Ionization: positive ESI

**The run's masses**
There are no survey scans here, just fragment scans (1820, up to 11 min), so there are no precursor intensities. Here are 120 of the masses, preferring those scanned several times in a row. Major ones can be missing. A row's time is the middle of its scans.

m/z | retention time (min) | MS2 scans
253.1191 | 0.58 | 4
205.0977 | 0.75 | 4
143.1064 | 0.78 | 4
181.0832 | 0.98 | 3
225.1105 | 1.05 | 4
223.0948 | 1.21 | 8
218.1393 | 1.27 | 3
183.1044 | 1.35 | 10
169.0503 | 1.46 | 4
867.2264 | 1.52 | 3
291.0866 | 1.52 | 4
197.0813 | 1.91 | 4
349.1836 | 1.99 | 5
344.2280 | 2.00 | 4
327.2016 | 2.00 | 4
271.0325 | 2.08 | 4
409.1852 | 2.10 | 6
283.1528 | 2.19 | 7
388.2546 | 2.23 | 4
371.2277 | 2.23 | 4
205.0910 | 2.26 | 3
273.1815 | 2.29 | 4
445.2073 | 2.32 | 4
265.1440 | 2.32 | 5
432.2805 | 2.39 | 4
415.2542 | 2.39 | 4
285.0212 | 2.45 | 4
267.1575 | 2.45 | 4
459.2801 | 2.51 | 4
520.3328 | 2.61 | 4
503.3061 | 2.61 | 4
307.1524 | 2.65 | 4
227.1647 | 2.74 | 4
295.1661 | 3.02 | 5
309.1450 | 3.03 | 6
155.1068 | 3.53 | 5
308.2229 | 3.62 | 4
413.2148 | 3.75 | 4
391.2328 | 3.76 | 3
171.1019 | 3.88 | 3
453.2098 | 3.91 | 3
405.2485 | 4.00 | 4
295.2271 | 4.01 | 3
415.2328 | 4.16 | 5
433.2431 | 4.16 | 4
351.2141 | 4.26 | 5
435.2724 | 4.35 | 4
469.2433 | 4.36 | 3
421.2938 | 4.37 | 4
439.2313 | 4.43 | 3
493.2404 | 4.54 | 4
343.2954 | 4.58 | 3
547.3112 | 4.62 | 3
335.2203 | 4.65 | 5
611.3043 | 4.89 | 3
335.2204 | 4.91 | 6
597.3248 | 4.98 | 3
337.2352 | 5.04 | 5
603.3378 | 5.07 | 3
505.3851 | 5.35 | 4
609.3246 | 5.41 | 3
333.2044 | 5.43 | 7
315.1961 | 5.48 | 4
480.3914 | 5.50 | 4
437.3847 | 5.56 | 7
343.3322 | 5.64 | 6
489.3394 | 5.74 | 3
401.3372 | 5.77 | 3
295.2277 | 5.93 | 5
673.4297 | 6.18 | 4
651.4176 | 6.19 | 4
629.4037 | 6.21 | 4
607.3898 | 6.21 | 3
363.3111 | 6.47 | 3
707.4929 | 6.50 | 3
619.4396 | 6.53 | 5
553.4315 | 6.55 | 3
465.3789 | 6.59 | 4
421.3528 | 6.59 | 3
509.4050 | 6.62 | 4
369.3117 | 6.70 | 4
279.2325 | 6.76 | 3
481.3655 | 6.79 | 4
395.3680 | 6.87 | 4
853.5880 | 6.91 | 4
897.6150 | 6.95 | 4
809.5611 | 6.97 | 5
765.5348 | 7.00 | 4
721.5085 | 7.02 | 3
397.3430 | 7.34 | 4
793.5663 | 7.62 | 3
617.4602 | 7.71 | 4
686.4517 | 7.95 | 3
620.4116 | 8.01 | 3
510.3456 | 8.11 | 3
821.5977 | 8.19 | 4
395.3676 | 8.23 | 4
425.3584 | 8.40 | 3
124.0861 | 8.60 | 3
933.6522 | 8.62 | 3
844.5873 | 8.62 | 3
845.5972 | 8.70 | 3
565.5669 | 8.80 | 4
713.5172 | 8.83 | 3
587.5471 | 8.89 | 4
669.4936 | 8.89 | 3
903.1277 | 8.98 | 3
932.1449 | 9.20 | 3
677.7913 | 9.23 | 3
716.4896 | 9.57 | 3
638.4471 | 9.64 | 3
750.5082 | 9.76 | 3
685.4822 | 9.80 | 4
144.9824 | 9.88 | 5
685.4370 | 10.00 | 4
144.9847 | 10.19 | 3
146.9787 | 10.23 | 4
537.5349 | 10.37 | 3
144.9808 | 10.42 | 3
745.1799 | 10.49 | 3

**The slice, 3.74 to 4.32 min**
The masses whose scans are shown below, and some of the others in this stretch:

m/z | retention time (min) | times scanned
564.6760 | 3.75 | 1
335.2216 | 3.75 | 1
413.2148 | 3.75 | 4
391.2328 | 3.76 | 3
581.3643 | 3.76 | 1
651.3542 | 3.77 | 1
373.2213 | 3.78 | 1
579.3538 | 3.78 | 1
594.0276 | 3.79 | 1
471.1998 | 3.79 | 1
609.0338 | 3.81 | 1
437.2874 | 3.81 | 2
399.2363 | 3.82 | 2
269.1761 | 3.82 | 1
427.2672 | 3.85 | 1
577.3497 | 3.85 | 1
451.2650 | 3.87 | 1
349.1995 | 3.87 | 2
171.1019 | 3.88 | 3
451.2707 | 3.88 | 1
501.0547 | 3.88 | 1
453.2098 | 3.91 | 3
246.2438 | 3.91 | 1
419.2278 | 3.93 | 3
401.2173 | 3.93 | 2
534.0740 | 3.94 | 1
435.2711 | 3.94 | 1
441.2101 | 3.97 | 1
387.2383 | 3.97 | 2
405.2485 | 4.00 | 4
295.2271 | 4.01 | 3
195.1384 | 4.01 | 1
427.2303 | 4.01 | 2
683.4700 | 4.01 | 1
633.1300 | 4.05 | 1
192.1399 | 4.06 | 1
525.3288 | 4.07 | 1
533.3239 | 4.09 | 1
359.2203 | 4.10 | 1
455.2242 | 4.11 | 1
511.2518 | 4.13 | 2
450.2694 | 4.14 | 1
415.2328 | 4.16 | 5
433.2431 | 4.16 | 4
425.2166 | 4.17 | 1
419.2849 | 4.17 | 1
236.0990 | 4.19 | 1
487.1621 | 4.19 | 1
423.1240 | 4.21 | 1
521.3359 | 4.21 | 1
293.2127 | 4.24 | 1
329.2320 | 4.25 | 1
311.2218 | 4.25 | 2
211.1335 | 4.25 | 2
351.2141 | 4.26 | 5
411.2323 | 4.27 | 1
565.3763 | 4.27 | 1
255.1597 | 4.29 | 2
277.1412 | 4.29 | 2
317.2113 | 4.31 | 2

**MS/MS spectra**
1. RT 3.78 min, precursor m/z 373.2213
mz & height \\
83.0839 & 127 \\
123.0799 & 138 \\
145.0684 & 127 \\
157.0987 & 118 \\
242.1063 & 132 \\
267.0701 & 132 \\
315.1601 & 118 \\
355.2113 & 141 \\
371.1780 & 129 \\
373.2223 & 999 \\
Best ion formula, uncertain: C19H33O7+. This scan alone may not settle the call.

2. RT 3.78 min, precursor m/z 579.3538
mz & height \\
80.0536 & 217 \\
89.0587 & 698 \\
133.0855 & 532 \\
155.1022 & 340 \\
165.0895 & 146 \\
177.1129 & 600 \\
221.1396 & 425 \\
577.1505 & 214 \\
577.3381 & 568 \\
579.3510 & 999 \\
Best ion formula, uncertain: C32H51O9+. This scan alone may not settle the call.

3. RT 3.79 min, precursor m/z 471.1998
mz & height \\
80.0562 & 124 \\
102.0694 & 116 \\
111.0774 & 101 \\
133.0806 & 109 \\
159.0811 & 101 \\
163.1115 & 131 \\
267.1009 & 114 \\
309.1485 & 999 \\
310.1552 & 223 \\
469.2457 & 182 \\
Composition C26H31O8+; not identified further. This scan alone may not settle the call. (p = 0.93).
Annotated peaks:
- 310.1552 C20H22O3+•
- 309.1485 C20H21O3+
- 267.1009 C17H15O3+
- 163.1115 C11H15O+
- 159.0811 C11H11O+

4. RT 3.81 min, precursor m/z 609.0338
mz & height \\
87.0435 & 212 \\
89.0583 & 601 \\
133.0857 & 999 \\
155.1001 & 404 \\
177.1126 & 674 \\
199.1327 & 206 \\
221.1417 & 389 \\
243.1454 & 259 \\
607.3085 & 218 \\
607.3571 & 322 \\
Low-mass fragments fit 87.0435 C4H7O2+. Formula: undetermined. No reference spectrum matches.

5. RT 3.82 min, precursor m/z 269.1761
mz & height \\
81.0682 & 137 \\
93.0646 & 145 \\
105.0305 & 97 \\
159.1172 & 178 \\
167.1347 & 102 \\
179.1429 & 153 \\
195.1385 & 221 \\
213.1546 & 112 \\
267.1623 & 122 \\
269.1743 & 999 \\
Best ion formula, uncertain: C15H25O4+. This spectrum alone may not be enough to confirm it.

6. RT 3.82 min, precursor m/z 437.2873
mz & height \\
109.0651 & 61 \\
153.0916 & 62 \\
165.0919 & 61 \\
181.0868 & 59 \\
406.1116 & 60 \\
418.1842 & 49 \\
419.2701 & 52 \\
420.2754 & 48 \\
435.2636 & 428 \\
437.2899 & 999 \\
Best ion formula, uncertain: C25H41O6+. This scan alone may not settle the call.

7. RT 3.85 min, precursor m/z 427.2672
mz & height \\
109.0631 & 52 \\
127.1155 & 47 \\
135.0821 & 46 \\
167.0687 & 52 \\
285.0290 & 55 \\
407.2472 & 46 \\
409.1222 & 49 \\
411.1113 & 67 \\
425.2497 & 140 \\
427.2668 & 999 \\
Formula: undetermined. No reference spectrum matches.

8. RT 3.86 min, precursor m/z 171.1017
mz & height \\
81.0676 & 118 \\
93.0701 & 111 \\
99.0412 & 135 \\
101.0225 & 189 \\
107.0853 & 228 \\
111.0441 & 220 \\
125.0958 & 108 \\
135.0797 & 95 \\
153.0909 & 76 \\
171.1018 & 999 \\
Ion C9H15O3+, likely [M+H]+ of C9H14O3; structure open. This scan alone may not settle the call. (p = 0.78).
Annotated peaks:
- 171.1018 C9H15O3+ (precursor)
- 153.0909 C9H13O2+ (H2O lost)
- 135.0797 C9H11O+ (2 H2O lost)
- 125.0958 C8H13O+ (CH2O2 lost)
- 111.0441 C6H7O2+ (C3H8O lost)
- 107.0853 C8H11+ (CH2O2 + H2O lost)
- 101.0225 C4H5O3+ (C5H10 lost)
- 93.0701 C7H9+ (C2H6O3 lost)

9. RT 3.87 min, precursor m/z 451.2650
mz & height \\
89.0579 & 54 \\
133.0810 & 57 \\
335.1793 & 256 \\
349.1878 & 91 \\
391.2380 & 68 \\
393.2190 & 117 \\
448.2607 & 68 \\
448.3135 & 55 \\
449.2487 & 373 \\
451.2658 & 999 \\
Best ion formula, uncertain: C23H40NaO7+. This scan alone may not settle the call.

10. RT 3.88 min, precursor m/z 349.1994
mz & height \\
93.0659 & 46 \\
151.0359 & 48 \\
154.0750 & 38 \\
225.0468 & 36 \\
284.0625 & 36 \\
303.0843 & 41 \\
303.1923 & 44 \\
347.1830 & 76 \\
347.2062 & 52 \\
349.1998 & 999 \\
Best ion formula, uncertain: C20H29O5+. This scan alone may not settle the call.

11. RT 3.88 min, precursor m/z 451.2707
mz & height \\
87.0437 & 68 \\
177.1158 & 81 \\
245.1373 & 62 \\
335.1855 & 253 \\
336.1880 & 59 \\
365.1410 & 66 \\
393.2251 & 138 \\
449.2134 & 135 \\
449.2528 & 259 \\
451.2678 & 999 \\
Best ion formula, uncertain: C25H39O7+. This scan alone may not settle the call.

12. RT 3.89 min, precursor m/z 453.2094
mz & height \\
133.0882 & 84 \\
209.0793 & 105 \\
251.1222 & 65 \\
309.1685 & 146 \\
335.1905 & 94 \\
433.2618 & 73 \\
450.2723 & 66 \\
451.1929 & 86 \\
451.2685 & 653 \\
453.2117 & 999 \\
Best ion formula, uncertain: C21H34NaO9+. This ion alone may not settle the call.

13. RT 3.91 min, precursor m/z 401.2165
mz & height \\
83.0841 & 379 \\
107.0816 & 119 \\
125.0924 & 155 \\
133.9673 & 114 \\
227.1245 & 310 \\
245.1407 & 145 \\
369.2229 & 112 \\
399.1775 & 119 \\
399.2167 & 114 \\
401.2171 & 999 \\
Best ion formula, uncertain: C20H33O8+. This scan alone may not settle the call.

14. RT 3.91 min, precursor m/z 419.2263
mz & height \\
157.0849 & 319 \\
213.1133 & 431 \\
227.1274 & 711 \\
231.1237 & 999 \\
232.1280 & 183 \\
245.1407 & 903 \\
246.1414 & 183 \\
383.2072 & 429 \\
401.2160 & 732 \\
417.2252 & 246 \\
Best ion formula, uncertain: C20H35O9+. This ion alone may not settle the call. (p = 0.61).
Annotated peaks:
- 401.2160 C20H33O8+ (H2O lost)
- 383.2072 C20H31O7+ (2 H2O lost)
- 231.1237 C11H19O5+
- 227.1274 C12H19O4+
- 213.1133 C11H17O4+

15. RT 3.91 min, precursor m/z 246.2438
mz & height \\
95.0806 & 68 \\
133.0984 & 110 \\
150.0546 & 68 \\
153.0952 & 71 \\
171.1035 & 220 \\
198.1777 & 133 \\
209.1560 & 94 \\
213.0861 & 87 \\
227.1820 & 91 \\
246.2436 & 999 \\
Best ion formula, uncertain: C14H32NO2+. This scan alone may not settle the call.

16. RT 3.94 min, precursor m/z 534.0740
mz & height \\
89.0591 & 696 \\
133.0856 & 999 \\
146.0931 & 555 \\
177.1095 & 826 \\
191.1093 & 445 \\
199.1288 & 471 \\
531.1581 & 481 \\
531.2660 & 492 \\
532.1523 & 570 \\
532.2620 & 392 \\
Low-mass fragments fit 89.0591 C4H9O2+. Formula: undetermined. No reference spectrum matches.

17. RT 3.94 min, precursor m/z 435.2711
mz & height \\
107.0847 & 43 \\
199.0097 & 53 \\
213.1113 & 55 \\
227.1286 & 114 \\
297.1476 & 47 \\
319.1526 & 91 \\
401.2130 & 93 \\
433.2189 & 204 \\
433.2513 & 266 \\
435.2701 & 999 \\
Best ion formula, uncertain: C23H40NaO6+. This scan alone may not settle the call.

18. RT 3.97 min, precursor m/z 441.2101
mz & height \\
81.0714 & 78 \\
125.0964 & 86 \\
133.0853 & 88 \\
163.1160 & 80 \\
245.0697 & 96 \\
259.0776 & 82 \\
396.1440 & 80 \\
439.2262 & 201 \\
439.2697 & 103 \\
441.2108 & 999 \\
Composition C20H34NaO9+; not identified further. This ion alone may not settle the call.

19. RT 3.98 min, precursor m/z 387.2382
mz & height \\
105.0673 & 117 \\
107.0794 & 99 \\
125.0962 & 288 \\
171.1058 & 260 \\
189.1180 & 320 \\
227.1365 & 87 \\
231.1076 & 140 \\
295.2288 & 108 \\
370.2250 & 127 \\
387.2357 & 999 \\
Best ion formula, uncertain: C20H35O7+. This scan alone may not settle the call.

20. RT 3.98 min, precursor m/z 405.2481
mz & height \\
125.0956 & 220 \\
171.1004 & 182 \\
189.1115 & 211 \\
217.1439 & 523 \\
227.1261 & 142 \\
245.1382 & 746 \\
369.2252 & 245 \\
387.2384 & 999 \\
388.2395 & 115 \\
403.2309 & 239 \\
Best ion formula, uncertain: C20H37O8+. This scan alone may not settle the call. (p = 0.79).
Annotated peaks:
- 387.2384 C20H35O7+ (H2O lost)
- 245.1382 C12H21O5+
- 217.1439 C11H21O4+
- 189.1115 C9H17O4+
- 125.0956 C8H13O+

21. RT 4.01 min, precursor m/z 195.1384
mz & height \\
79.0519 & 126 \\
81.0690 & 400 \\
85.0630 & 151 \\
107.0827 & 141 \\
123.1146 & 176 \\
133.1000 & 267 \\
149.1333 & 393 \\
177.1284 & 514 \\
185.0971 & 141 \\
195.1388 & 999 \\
Composition C12H19O2+; not identified further.

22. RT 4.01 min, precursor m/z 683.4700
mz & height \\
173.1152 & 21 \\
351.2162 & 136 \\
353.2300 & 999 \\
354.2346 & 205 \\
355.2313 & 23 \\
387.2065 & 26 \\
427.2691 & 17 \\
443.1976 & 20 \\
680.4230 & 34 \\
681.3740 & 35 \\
Best ion formula, uncertain: C36H68NaO10+. (p = 0.52).
Annotated peaks:
- 353.2300 C18H34NaO5+
- 351.2162 C20H31O5+

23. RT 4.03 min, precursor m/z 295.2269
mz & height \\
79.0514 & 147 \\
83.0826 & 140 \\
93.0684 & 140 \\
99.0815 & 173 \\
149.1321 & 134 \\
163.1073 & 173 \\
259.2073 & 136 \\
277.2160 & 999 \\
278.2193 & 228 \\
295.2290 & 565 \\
Neutral losses: H2O to 277.2160. Formula candidates: C18H31O3+, score 0.68. Top candidate: [M+H]+ of C18H30O3. Under C18H31O3+: peaks explained: 277.2160 C18H29O2+, 149.1321 C11H17+, 99.0815 C6H11O+. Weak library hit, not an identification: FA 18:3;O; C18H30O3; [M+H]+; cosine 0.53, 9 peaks.

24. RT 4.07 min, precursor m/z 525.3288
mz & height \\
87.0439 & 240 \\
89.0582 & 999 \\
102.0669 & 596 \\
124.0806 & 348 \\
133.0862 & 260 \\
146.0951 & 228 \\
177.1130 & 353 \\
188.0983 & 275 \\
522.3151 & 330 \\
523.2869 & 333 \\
Low-mass fragments fit 133.0862 C6H13O3+, 87.0439 C4H7O2+. Formula: undetermined. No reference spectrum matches.

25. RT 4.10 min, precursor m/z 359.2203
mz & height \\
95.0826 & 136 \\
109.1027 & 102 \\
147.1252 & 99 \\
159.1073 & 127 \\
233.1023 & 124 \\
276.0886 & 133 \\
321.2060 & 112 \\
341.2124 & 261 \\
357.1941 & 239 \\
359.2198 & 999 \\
Best ion formula, uncertain: C20H32NaO4+. This scan alone may not settle the call.

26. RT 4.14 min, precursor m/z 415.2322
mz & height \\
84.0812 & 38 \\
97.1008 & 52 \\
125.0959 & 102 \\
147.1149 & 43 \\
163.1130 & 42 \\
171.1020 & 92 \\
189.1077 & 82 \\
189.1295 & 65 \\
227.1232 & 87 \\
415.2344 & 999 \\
Low-mass fragments fit 171.1020 C9H15O3+, 97.1008 C7H13+, 84.0812 C5H10N+. Formula: undetermined. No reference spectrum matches.

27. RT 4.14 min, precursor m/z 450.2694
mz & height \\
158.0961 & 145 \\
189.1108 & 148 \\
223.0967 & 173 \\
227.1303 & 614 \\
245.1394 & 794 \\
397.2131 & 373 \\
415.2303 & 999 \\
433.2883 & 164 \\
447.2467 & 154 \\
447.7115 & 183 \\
Composition C21H40NO9+; not identified further. This scan alone may not settle the call.

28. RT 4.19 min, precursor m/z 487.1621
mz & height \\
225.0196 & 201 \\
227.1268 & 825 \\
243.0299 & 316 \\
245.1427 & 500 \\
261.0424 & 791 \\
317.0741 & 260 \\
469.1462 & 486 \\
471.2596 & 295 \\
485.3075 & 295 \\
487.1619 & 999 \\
Formula: undetermined. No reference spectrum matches.

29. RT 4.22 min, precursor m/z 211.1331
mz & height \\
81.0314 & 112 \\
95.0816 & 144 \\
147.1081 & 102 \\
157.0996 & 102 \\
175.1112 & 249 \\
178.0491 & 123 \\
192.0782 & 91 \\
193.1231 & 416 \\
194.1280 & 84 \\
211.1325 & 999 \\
Composition C12H19O3+; not identified further.

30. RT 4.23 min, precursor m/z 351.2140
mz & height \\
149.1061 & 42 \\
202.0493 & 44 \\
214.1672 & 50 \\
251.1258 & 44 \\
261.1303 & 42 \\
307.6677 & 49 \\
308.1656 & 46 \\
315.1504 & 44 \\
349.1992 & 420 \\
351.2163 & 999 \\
Best ion formula, uncertain: C18H32NaO5+. This scan alone may not settle the call.

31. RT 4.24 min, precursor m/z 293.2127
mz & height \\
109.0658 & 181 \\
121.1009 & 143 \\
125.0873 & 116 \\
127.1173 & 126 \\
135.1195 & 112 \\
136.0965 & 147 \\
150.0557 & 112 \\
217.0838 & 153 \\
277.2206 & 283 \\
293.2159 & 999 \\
Low-mass fragments fit 121.1009 C9H13+. Formula: undetermined. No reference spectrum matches.

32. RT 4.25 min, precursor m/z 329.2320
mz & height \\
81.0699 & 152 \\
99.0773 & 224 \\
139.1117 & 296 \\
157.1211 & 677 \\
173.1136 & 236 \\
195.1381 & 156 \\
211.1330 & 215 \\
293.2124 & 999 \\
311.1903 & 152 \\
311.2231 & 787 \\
Composition C18H33O5+; not identified further. This ion alone may not settle the call.

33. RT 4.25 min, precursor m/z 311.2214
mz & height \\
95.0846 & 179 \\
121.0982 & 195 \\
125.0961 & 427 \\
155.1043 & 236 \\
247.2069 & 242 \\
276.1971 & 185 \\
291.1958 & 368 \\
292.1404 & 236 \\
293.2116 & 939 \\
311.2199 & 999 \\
Neutral losses: H2O to 293.2116. Formula candidates: C18H31O4+, score 0.80. Under C18H31O4+: assigned ions: 293.2116 C18H29O3+, 247.2069 C17H27O+, 125.0961 C8H13O+. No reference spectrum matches.

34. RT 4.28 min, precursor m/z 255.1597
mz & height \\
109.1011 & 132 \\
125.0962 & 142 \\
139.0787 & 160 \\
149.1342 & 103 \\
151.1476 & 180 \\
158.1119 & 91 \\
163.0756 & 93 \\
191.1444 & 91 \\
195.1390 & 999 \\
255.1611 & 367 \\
Best ion formula, uncertain: C14H23O4+. (p = 0.53).
Annotated peaks:
- 255.1611 C14H23O4+ (precursor)
- 195.1390 C12H19O2+ (C2H4O2 lost)
- 151.1476 C11H19+
- 125.0962 C8H13O+
- 109.1011 C8H13+

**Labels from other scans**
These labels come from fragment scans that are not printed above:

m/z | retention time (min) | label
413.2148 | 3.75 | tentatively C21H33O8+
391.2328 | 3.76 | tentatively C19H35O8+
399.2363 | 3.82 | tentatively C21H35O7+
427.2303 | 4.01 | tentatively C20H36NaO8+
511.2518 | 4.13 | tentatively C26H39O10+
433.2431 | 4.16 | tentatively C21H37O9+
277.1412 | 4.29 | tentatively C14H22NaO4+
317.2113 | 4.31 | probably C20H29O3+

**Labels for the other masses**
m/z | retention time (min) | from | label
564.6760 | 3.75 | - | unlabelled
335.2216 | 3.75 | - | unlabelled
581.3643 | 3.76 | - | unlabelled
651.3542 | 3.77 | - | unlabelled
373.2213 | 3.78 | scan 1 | tentatively C19H33O7+
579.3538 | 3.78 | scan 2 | tentatively C32H51O9+
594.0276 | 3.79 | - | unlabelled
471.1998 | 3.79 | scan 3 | probably C26H31O8+
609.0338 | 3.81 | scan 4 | unlabelled
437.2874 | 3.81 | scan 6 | tentatively C25H41O6+
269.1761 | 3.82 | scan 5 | tentatively C15H25O4+
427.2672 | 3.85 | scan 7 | unlabelled
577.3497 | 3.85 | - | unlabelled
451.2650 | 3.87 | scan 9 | tentatively C23H40NaO7+
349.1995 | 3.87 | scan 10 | tentatively C20H29O5+
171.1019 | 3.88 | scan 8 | probably C9H14O3 [M+H]+
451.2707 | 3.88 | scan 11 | tentatively C25H39O7+
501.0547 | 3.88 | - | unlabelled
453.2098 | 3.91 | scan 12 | tentatively C21H34NaO9+
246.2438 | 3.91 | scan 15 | tentatively C14H32NO2+
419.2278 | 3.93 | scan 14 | tentatively C20H35O9+
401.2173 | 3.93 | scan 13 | tentatively C20H33O8+
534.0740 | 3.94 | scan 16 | unlabelled
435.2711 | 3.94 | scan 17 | tentatively C23H40NaO6+
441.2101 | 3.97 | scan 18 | probably C20H34NaO9+
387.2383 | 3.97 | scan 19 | tentatively C20H35O7+
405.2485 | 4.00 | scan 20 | tentatively C20H37O8+
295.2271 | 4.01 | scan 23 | unlabelled
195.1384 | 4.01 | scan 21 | probably C12H19O2+
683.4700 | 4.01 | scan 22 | tentatively C36H68NaO10+
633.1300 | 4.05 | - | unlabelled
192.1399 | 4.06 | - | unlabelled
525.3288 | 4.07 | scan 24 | unlabelled
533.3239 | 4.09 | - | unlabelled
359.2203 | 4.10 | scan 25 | tentatively C20H32NaO4+
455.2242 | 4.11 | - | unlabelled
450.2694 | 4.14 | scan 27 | probably C21H40NO9+
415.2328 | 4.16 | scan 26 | unlabelled
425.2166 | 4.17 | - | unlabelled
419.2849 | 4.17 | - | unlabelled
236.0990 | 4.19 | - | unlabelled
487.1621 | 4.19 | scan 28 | unlabelled
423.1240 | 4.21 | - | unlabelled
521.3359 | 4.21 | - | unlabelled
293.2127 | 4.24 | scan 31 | unlabelled
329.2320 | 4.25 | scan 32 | probably C18H33O5+
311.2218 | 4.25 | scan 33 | unlabelled
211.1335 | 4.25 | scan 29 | probably C12H19O3+
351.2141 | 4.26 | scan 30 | tentatively C18H32NaO5+
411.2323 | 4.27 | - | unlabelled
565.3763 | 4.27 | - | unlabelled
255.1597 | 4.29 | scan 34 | tentatively C14H23O4+